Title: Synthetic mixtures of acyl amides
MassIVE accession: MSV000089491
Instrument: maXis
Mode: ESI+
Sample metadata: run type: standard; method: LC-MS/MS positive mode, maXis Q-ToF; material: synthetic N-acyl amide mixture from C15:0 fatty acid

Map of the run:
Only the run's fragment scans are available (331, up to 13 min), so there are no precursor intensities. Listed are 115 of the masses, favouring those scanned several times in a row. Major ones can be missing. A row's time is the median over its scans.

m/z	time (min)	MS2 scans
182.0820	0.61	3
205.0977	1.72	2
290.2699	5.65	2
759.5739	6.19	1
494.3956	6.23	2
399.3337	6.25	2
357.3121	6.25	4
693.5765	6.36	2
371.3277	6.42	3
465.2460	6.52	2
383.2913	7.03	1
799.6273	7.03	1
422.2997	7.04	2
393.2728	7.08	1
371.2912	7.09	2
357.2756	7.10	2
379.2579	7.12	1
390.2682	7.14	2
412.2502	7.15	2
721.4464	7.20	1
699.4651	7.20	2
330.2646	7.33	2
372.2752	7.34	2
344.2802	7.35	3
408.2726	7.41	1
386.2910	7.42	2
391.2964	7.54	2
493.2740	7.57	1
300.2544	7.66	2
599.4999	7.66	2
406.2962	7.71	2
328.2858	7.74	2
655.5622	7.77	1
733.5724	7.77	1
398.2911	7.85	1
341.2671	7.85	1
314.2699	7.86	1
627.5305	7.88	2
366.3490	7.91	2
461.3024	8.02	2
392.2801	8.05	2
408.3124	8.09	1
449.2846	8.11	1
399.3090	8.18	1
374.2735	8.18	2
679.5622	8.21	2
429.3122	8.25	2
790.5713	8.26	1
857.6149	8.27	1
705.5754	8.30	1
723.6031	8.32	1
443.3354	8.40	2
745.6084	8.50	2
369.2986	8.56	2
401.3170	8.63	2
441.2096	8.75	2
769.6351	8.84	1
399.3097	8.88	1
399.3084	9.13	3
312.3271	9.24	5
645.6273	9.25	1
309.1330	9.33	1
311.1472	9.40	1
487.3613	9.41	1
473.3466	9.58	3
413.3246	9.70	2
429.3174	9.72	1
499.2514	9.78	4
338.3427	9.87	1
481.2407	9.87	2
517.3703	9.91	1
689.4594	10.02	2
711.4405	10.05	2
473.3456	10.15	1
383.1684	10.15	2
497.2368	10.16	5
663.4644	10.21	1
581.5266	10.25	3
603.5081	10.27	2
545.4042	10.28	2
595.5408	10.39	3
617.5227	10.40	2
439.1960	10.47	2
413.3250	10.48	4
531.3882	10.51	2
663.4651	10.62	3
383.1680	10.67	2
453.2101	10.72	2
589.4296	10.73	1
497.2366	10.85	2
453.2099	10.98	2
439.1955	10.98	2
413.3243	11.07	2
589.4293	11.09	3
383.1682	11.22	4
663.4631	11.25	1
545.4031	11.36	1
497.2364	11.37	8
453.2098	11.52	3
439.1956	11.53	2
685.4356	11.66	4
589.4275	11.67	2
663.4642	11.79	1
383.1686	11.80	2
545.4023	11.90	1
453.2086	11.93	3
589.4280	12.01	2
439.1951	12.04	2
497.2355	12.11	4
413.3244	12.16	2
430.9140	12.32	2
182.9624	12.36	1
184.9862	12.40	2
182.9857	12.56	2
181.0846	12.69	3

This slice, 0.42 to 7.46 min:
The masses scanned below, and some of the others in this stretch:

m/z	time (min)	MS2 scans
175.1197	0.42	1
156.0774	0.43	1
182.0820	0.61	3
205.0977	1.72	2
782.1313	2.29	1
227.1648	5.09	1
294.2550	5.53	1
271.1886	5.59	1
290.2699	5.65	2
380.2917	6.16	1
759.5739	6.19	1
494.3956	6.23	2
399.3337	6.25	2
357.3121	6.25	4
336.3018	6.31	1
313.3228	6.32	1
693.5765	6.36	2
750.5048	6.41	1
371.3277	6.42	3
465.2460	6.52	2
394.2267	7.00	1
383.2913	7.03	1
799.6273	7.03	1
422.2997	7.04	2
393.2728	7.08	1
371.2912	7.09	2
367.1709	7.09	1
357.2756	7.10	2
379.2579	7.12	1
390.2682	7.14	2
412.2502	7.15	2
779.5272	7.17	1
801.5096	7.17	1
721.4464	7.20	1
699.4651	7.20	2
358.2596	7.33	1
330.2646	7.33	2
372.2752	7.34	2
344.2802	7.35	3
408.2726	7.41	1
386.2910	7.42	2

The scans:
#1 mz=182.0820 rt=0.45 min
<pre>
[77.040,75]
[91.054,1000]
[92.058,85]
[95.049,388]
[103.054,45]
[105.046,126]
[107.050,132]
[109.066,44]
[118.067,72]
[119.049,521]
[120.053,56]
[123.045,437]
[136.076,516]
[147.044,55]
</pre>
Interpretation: Level 2: Tyrosine | C9H11NO3 | [M+H]+ | NC(Cc1ccc(O)cc1)C(=O)O.
Peak assignments: m/z 91.054 C7H7+ benzyl/tropylium | m/z 95.049 C6H7O+ from *c1ccc(O)cc1 | m/z 103.054 C8H7+ (CH5NO3 lost) | m/z 107.050 C7H7O+ hydroxybenzyl | m/z 119.049 C8H7O+ (CH5NO2 lost) | m/z 136.076 C8H10NO+ tyrosine immonium | m/z 147.044 C9H7O2+ (H2O + NH3 lost)

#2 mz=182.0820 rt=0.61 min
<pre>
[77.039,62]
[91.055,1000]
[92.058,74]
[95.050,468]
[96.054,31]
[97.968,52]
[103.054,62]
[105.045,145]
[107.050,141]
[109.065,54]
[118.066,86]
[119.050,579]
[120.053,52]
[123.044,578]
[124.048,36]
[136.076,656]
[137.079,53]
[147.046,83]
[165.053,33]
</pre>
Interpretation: C9H11NO3, seen as [M+H]+. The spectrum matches Tyrosine, NC(Cc1ccc(O)cc1)C(=O)O (MSI level 2).
Peak assignments: m/z 77.039 C6H5+ phenyl | m/z 91.055 C7H7+ benzyl/tropylium | m/z 95.050 C6H7O+ from *c1ccc(O)cc1 | m/z 103.054 C8H7+ (CH5NO3 lost) | m/z 107.050 C7H7O+ hydroxybenzyl | m/z 109.065 C7H9O+ from *Cc1ccc(O)cc1 | m/z 118.066 C8H8N+ (CH2O2 + H2O lost) | m/z 119.050 C8H7O+ (CH5NO2 lost) | m/z 136.076 C8H10NO+ tyrosine immonium

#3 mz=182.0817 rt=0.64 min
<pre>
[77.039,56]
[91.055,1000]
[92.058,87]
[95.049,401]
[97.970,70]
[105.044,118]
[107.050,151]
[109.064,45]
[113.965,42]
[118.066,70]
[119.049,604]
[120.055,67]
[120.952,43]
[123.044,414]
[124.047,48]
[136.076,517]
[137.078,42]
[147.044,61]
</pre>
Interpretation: [M+H]+, C9H11NO3, c1cc(CC(N)C(=O)O)ccc1O, Tyrosine [level 2].
Peak assignments: m/z 77.039 C6H5+ phenyl | m/z 91.055 C7H7+ benzyl/tropylium | m/z 95.049 C6H7O+ from *c1ccc(O)cc1 | m/z 107.050 C7H7O+ hydroxybenzyl | m/z 118.066 C8H8N+ (CH2O2 + H2O lost) | m/z 119.049 C8H7O+ (CH5NO2 lost) | m/z 136.076 C8H10NO+ tyrosine immonium | m/z 147.044 C9H7O2+ (H2O + NH3 lost)

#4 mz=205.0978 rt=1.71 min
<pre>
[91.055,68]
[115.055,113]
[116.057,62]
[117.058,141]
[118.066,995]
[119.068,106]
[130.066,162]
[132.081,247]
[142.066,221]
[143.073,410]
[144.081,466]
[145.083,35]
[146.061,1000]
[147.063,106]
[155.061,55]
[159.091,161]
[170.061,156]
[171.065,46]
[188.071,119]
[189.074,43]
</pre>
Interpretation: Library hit: Tryptophan; C11H12N2O2; [M+H]+; NC(Cc1c[nH]c2ccccc12)C(=O)O.
Peak assignments: m/z 91.055 C7H7+ | m/z 115.055 C9H7+ (C2H6N2O2 lost) | m/z 117.058 C8H7N+• | m/z 118.066 C8H8N+ from *c1c[nH]c2ccccc12 | m/z 130.066 C9H8N+ indolylmethyl (quinolinium) | m/z 132.081 C9H10N+ from *Cc1c[nH]c2ccccc12 | m/z 142.066 C10H8N+ (CH5NO2 lost) | m/z 143.073 C10H9N+• | m/z 144.081 C10H10N+ (CH3NO2 lost) | m/z 146.061 C9H8NO+ (C2H5NO lost) | m/z 159.091 C10H11N2+ tryptophan immonium | m/z 170.061 C11H8NO+ (H2O + NH3 lost) | m/z 188.071 C11H10NO2+ (NH3 lost)

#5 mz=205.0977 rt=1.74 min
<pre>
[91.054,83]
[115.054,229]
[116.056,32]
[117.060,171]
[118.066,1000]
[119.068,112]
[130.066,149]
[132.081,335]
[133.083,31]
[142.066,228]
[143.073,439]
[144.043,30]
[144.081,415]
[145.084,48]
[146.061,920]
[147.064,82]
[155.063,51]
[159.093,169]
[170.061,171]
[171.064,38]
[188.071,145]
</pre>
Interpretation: Neutral formula C11H12N2O2 ([M+H]+); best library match Tryptophan, SMILES c12ccccc1c(CC(N)C(=O)O)c[nH]2.
Peak assignments: m/z 91.054 C7H7+ | m/z 115.054 C9H7+ (C2H6N2O2 lost) | m/z 118.066 C8H8N+ from *c1c[nH]c2ccccc12 | m/z 130.066 C9H8N+ indolylmethyl (quinolinium) | m/z 132.081 C9H10N+ from *Cc1c[nH]c2ccccc12 | m/z 142.066 C10H8N+ (CH5NO2 lost) | m/z 143.073 C10H9N+• | m/z 144.081 C10H10N+ (CH3NO2 lost) | m/z 146.061 C9H8NO+ (C2H5NO lost) | m/z 159.093 C10H11N2+ tryptophan immonium | m/z 170.061 C11H8NO+ (H2O + NH3 lost) | m/z 188.071 C11H10NO2+ (NH3 lost)

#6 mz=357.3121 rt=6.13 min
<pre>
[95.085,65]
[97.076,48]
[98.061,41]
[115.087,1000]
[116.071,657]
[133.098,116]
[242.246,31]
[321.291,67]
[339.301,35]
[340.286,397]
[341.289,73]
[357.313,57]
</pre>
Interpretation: [M+H]+, C20H40N2O3, CCCCCCCCCCCCCCC(=O)NC(CCCN)C(=O)O, 2,5-diaminopentanoic acid pentadecanoic acid [level 2] Chain isomers are possible.
Peak assignments: m/z 95.085 C7H11+ | m/z 97.076 C5H9N2+ | m/z 98.061 C5H8NO+ | m/z 115.087 C5H11N2O+ | m/z 116.071 C5H10NO2+ | m/z 133.098 C5H13N2O2+ | m/z 339.301 C20H39N2O2+ (H2O lost) | m/z 340.286 C20H38NO3+ (NH3 lost) | m/z 357.313 C20H41N2O3+ precursor

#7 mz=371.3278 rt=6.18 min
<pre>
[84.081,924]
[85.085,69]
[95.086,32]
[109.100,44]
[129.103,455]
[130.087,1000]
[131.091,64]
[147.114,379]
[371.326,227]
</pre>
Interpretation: Level 2: C21H42N2O3 | [M+H]+ | CCCCCCCCCCCCCCC(=O)NC(CCCCN)C(=O)O The spectrum does not place double bonds or branches.
Peak assignments: m/z 84.081 C5H10N+ | m/z 95.086 C7H11+ | m/z 129.103 C6H13N2O+ | m/z 130.087 C6H12NO2+ | m/z 147.114 C6H15N2O2+ | m/z 371.326 C21H43N2O3+ precursor

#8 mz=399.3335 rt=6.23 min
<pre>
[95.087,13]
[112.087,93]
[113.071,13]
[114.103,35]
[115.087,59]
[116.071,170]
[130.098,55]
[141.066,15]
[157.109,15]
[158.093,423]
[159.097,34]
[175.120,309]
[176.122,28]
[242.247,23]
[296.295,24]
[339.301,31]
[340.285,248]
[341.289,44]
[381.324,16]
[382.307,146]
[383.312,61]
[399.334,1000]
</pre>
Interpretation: Ion C21H43N4O3+, likely [M+H]+ of C21H42N4O3; structure open. Likely class: Carboxylic acids and derivatives.
Peak assignments: m/z 112.087 C5H10N3+ | m/z 114.103 C5H12N3+ | m/z 115.087 C5H11N2O+ | m/z 116.071 C5H10NO2+ | m/z 130.098 C5H12N3O+ | m/z 158.093 C6H12N3O2+ | m/z 175.120 C6H15N4O2+ | m/z 296.295 C19H38NO+ | m/z 340.285 C20H38NO3+ (CH5N3 lost) | m/z 399.334 C21H43N4O3+ precursor

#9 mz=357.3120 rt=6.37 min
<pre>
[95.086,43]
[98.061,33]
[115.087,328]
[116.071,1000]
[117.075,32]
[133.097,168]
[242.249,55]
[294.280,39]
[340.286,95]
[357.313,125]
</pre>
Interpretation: [M+H]+, C20H40N2O3, CCCCCCCCCCCCCCC(=O)NC(CCCN)C(=O)O, 2,5-diaminopentanoic acid pentadecanoic acid [level 2] The spectrum does not place double bonds or branches.
Peak assignments: m/z 95.086 C7H11+ | m/z 98.061 C5H8NO+ | m/z 115.087 C5H11N2O+ | m/z 116.071 C5H10NO2+ | m/z 133.097 C5H13N2O2+ | m/z 242.249 C15H32NO+ | m/z 294.280 C19H36NO+ (CH5NO2 lost) | m/z 340.286 C20H38NO3+ (NH3 lost) | m/z 357.313 C20H41N2O3+ precursor

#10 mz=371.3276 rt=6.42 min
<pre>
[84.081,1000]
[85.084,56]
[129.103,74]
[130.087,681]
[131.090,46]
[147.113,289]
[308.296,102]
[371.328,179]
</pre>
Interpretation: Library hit: C(CCCN)C(NC(=O)CCCCCCCCCCCCCC)C(=O)O; C21H42N2O3; [M+H]+. Chain, branch and double-bond positions are not determined.
Peak assignments: m/z 84.081 C5H10N+ | m/z 129.103 C6H13N2O+ | m/z 130.087 C6H12NO2+ | m/z 147.113 C6H15N2O2+ | m/z 308.296 C20H38NO+ (CH5NO2 lost) | m/z 371.328 C21H43N2O3+ precursor

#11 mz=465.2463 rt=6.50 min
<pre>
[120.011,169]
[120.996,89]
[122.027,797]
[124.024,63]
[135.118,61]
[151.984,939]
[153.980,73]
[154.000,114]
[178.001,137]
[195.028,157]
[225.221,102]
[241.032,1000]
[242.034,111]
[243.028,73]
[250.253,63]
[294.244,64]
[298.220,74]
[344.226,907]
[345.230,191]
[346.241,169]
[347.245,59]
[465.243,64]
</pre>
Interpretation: Ion C21H41N2O5S2+, likely [M+H]+ of C21H40N2O5S2; structure open.
Candidates for C21H40N2O5S2 [M+H]+, with the chance of each: CCCCCCCCCCCCCCC(=O)NC(CSSCC(N)C(=O)O)C(=O)O (45%) | other (55%)
Peak assignments: m/z 120.011 C3H6NO2S+ | m/z 120.996 C3H5O3S+ | m/z 122.027 C3H8NO2S+ | m/z 124.024 C2H6NO5+ | m/z 135.118 C10H15+ | m/z 151.984 C3H6NO2S2+ | m/z 153.980 C2H4NO5S+ | m/z 154.000 C3H8NO2S2+ | m/z 178.001 C5H8NO2S2+ | m/z 195.028 C13H7S+ | m/z 250.253 C17H32N+ | m/z 294.244 C18H32NO2+ | m/z 298.220 C17H32NOS+ | m/z 344.226 C18H34NO3S+ | m/z 465.243 C21H41N2O5S2+ precursor

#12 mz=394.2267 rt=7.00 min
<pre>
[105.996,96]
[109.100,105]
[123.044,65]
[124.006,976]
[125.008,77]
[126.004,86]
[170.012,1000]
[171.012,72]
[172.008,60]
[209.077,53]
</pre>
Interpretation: Tentative formulas, best first: C18H36NO6S+, score 0.84. If right, neutral C18H35NO6S, [M+H]+. Under C18H36NO6S+: peaks explained: 171.012 C7H7O3S+, 170.012 C3H8NO5S+, 126.004 CH4NO6+, 124.006 C2H6NO3S+, 105.996 C2H4NO2S+. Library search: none.

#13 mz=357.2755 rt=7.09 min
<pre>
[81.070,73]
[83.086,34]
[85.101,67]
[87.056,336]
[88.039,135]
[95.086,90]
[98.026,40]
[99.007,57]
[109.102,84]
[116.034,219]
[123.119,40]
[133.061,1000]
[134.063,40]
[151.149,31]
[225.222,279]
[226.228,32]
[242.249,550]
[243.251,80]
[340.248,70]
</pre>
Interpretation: Ion C19H37N2O4+, likely [M+H]+ of C19H36N2O4; structure open.
Peak assignments: m/z 81.070 C6H9+ | m/z 85.101 C6H13+ | m/z 87.056 C3H7N2O+ | m/z 88.039 C3H6NO2+ | m/z 95.086 C7H11+ | m/z 109.102 C8H13+ | m/z 133.061 C4H9N2O3+ | m/z 225.222 C15H29O+ | m/z 242.249 C15H32NO+

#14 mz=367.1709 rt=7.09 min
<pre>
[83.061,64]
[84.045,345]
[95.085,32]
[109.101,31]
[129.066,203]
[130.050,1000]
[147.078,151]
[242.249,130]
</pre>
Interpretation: Small ions: 130.050 C5H8NO3+, 129.066 C5H9N2O2+, 84.045 C4H6NO+, 83.061 C4H7N2+. Often a marker: 84.045 (glutamate or glutamine fragment); isomers are possible. Formula: undetermined. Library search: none.

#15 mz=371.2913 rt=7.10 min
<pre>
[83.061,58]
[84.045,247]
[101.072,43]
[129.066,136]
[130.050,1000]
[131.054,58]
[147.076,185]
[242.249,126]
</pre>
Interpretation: Ion C20H39N2O4+, likely [M+H]+ of C20H38N2O4; structure open.
Candidates for C20H38N2O4 [M+H]+, with the chance of each: 5-amino-5-oxo-2-(pentadecanoylamino)pentanoic acid, CCCCCCCCCCCCCCC(=O)NC(CCC(N)=O)C(=O)O (in silico) (9%) | other (91%)
Peak assignments: m/z 83.061 C4H7N2+ | m/z 84.045 C4H6NO+ | m/z 101.072 C4H9N2O+ | m/z 129.066 C5H9N2O2+ | m/z 130.050 C5H8NO3+ | m/z 147.076 C5H11N2O3+ | m/z 242.249 C15H32NO+

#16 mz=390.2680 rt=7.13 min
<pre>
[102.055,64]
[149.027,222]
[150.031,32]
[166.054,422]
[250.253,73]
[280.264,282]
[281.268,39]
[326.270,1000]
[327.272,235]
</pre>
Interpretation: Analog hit: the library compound | CCCCCCCCCCCCCCC(=O)NC(CCSC)C(=O)O | [M+H]+ | delta +15.9949 | +O. So [M+H]+ of C20H39NO4S. The formula is firmer than the structure.
Peak assignments: m/z 102.055 C4H8NO2+ | m/z 149.027 C5H9O3S+ | m/z 166.054 C5H12NO3S+ | m/z 250.253 C17H32N+ | m/z 280.264 C18H34NO+ | m/z 326.270 C19H36NO3+ (CH4OS lost)

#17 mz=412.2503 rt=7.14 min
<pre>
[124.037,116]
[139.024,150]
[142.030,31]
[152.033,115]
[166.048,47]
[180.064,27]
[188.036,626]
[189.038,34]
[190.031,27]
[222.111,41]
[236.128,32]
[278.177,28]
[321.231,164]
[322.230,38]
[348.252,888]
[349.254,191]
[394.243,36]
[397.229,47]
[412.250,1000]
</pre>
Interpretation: Elutes with scan 16, and the two masses fit one molecule, C20H39NO4S, as [M+H]+ there and [M+Na]+ here. The ion is then C20H39NNaO4S+.
Peak assignments: m/z 124.037 C4H7NNaO2+ | m/z 152.033 C5H7NNaO3+ | m/z 166.048 C6H9NNaO3+ | m/z 188.036 C5H11NNaO3S+ | m/z 222.111 C10H17NNaO3+ | m/z 348.252 C19H35NNaO3+ (CH4OS lost) | m/z 412.250 C20H39NNaO4S+ precursor

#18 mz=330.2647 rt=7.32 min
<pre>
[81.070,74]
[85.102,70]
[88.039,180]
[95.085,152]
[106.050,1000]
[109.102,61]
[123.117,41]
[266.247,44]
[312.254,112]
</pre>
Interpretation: Ion C18H36NO4+, likely [M+H]+ of C18H35NO4; structure open. Likely class: Carboxylic acids and derivatives.
Peak assignments: m/z 81.070 C6H9+ | m/z 85.102 C6H13+ | m/z 88.039 C3H6NO2+ | m/z 95.085 C7H11+ | m/z 106.050 C3H8NO3+ | m/z 109.102 C8H13+ | m/z 123.117 C9H15+ | m/z 312.254 C18H34NO3+ (H2O lost)

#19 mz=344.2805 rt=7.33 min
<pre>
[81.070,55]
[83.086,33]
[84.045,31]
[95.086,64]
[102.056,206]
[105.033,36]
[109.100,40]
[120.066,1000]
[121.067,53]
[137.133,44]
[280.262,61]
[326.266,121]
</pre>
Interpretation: The ion is C19H38NO4+. Likely class: Carboxylic acids and derivatives.
Peak assignments: m/z 81.070 C6H9+ | m/z 95.086 C7H11+ | m/z 102.056 C4H8NO2+ | m/z 120.066 C4H10NO3+ | m/z 137.133 C10H17+

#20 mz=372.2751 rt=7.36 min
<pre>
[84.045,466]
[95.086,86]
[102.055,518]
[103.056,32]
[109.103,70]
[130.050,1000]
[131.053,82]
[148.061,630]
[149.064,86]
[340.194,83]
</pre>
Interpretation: Ion C20H38NO5+, likely [M+H]+ of C20H37NO5; structure open.
Candidates for C20H37NO5 [M+H]+, with the chance of each: 2-(pentadecanoylamino)pentanedioic acid, CCCCCCCCCCCCCCC(=O)NC(CCC(=O)O)C(=O)O (in silico) (10%) | other (90%)
Peak assignments: m/z 84.045 C4H6NO+ | m/z 95.086 C7H11+ | m/z 102.055 C4H8NO2+ | m/z 130.050 C5H8NO3+ | m/z 148.061 C5H10NO4+

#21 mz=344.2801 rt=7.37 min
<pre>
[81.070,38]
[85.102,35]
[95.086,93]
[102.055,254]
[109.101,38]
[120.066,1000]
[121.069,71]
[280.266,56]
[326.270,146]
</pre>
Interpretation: The ion is C19H38NO4+. Likely class: Carboxylic acids and derivatives.
Peak assignments: m/z 95.086 C7H11+ | m/z 102.055 C4H8NO2+ | m/z 120.066 C4H10NO3+ | m/z 326.270 C19H36NO3+ (H2O lost)

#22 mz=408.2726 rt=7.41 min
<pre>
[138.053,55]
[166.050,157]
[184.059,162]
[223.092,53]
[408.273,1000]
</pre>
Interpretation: Ion C21H39NNaO5+, likely [M+Na]+ of C21H39NO5; structure open.
Candidates for C21H39NO5 [M+Na]+, with the chance of each: N-Palmitoyl glutamic acid, CCCCCCCCCCCCCCCC(=O)NC(CCC(=O)O)C(=O)O (18%) | aminoadipic acid-C15:0, CCCCCCCCCCCCCCC(=O)NC(CCCC(=O)O)C(=O)O (in silico) (9%) | 16-(1-carboxybutylamino)-16-oxohexadecanoic acid, CCCC(NC(=O)CCCCCCCCCCCCCCC(=O)O)C(=O)O (6%) | other (67%)
Peak assignments: m/z 138.053 C5H9NNaO2+ | m/z 166.050 C8H8NO3+ | m/z 184.059 C6H11NNaO4+ | m/z 408.273 C21H39NNaO5+ precursor

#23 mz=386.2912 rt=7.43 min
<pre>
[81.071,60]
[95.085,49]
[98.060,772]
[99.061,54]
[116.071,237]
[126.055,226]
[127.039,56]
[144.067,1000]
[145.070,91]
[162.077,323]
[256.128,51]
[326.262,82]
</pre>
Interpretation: Elutes with scan 22, and the two masses fit one molecule, C21H39NO5, as [M+Na]+ there and [M+H]+ here. So this ion is probably C21H40NO5+.
Candidates for C21H39NO5 [M+H]+, with the chance of each: aminoadipic acid-C15:0, CCCCCCCCCCCCCCC(=O)NC(CCCC(=O)O)C(=O)O (in silico) (10%) | other (90%)
Peak assignments: m/z 81.071 C6H9+ | m/z 98.060 C5H8NO+ | m/z 116.071 C5H10NO2+ | m/z 126.055 C6H8NO2+ | m/z 127.039 C6H7O3+ | m/z 144.067 C6H10NO3+ | m/z 162.077 C6H12NO4+

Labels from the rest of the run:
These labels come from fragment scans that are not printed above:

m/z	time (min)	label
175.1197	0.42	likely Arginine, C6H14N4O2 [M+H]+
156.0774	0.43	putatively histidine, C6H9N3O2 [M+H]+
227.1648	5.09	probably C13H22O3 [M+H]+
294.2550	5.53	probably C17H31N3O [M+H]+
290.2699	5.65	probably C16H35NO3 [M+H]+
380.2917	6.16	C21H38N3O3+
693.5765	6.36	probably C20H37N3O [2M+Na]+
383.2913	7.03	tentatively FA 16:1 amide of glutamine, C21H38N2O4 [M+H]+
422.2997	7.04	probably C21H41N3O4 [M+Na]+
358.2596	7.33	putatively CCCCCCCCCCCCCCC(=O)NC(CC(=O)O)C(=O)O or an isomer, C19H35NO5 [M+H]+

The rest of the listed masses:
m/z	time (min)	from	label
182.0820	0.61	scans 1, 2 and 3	putatively Tyrosine, C9H11NO3 [M+H]+
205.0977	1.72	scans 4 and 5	putatively Tryptophan, C11H12N2O2 [M+H]+
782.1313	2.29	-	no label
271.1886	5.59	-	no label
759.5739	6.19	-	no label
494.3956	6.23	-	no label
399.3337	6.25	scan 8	probably C21H42N4O3 [M+H]+
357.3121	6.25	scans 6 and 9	putatively 2,5-diaminopentanoic acid pentadecanoic acid or an isomer, C20H40N2O3 [M+H]+
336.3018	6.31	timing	probably [M+H]+ of the molecule that gives 693.5765 (C20H37N3O)
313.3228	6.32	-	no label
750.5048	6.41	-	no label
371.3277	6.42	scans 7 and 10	putatively CCCCCCCCCCCCCCC(=O)NC(CCCCN)C(=O)O or an isomer, C21H42N2O3 [M+H]+
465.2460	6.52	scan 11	probably C21H40N2O5S2 [M+H]+
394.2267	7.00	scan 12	no label
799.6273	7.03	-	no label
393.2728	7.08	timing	probably [M+Na]+ of the molecule that gives 371.2912 (C20H38N2O4)
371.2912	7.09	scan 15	probably C20H38N2O4 [M+H]+
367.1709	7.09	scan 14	no label
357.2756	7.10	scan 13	probably C19H36N2O4 [M+H]+
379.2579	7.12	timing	probably [M+Na]+ of the molecule that gives 357.2756 (C19H36N2O4)
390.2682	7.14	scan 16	probably C20H39NO4S [M+H]+
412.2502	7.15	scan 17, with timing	probably [M+Na]+ of the molecule that gives 390.2682 (C20H39NO4S)
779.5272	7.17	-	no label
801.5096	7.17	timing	probably [2M+Na]+ of the molecule that gives 390.2682 (C20H39NO4S)
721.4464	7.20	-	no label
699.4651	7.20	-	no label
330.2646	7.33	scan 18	probably C18H35NO4 [M+H]+
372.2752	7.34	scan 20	probably C20H37NO5 [M+H]+
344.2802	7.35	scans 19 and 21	C19H38NO4+
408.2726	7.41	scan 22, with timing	probably [M+Na]+ of the molecule that gives 386.2910 (C21H39NO5)
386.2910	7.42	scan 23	probably C21H39NO5 [M+H]+

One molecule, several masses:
- At 6.36 min, 2 masses probably come from one molecule, C20H37N3O: 693.5765 [2M+Na]+ and 336.3018 [M+H]+.
- At 7.09 min, 2 masses probably come from one molecule, C20H38N2O4: 371.2912 [M+H]+ and 393.2728 [M+Na]+.
- At 7.10 min, 2 masses probably come from one molecule, C19H36N2O4: 357.2756 [M+H]+ and 379.2579 [M+Na]+.
- At 7.14 min, 3 masses probably come from one molecule, C20H39NO4S: 390.2682 [M+H]+, 412.2502 [M+Na]+ and 801.5096 [2M+Na]+.
- At 7.42 min, 2 masses probably come from one molecule, C21H39NO5: 386.2910 [M+H]+ and 408.2726 [M+Na]+.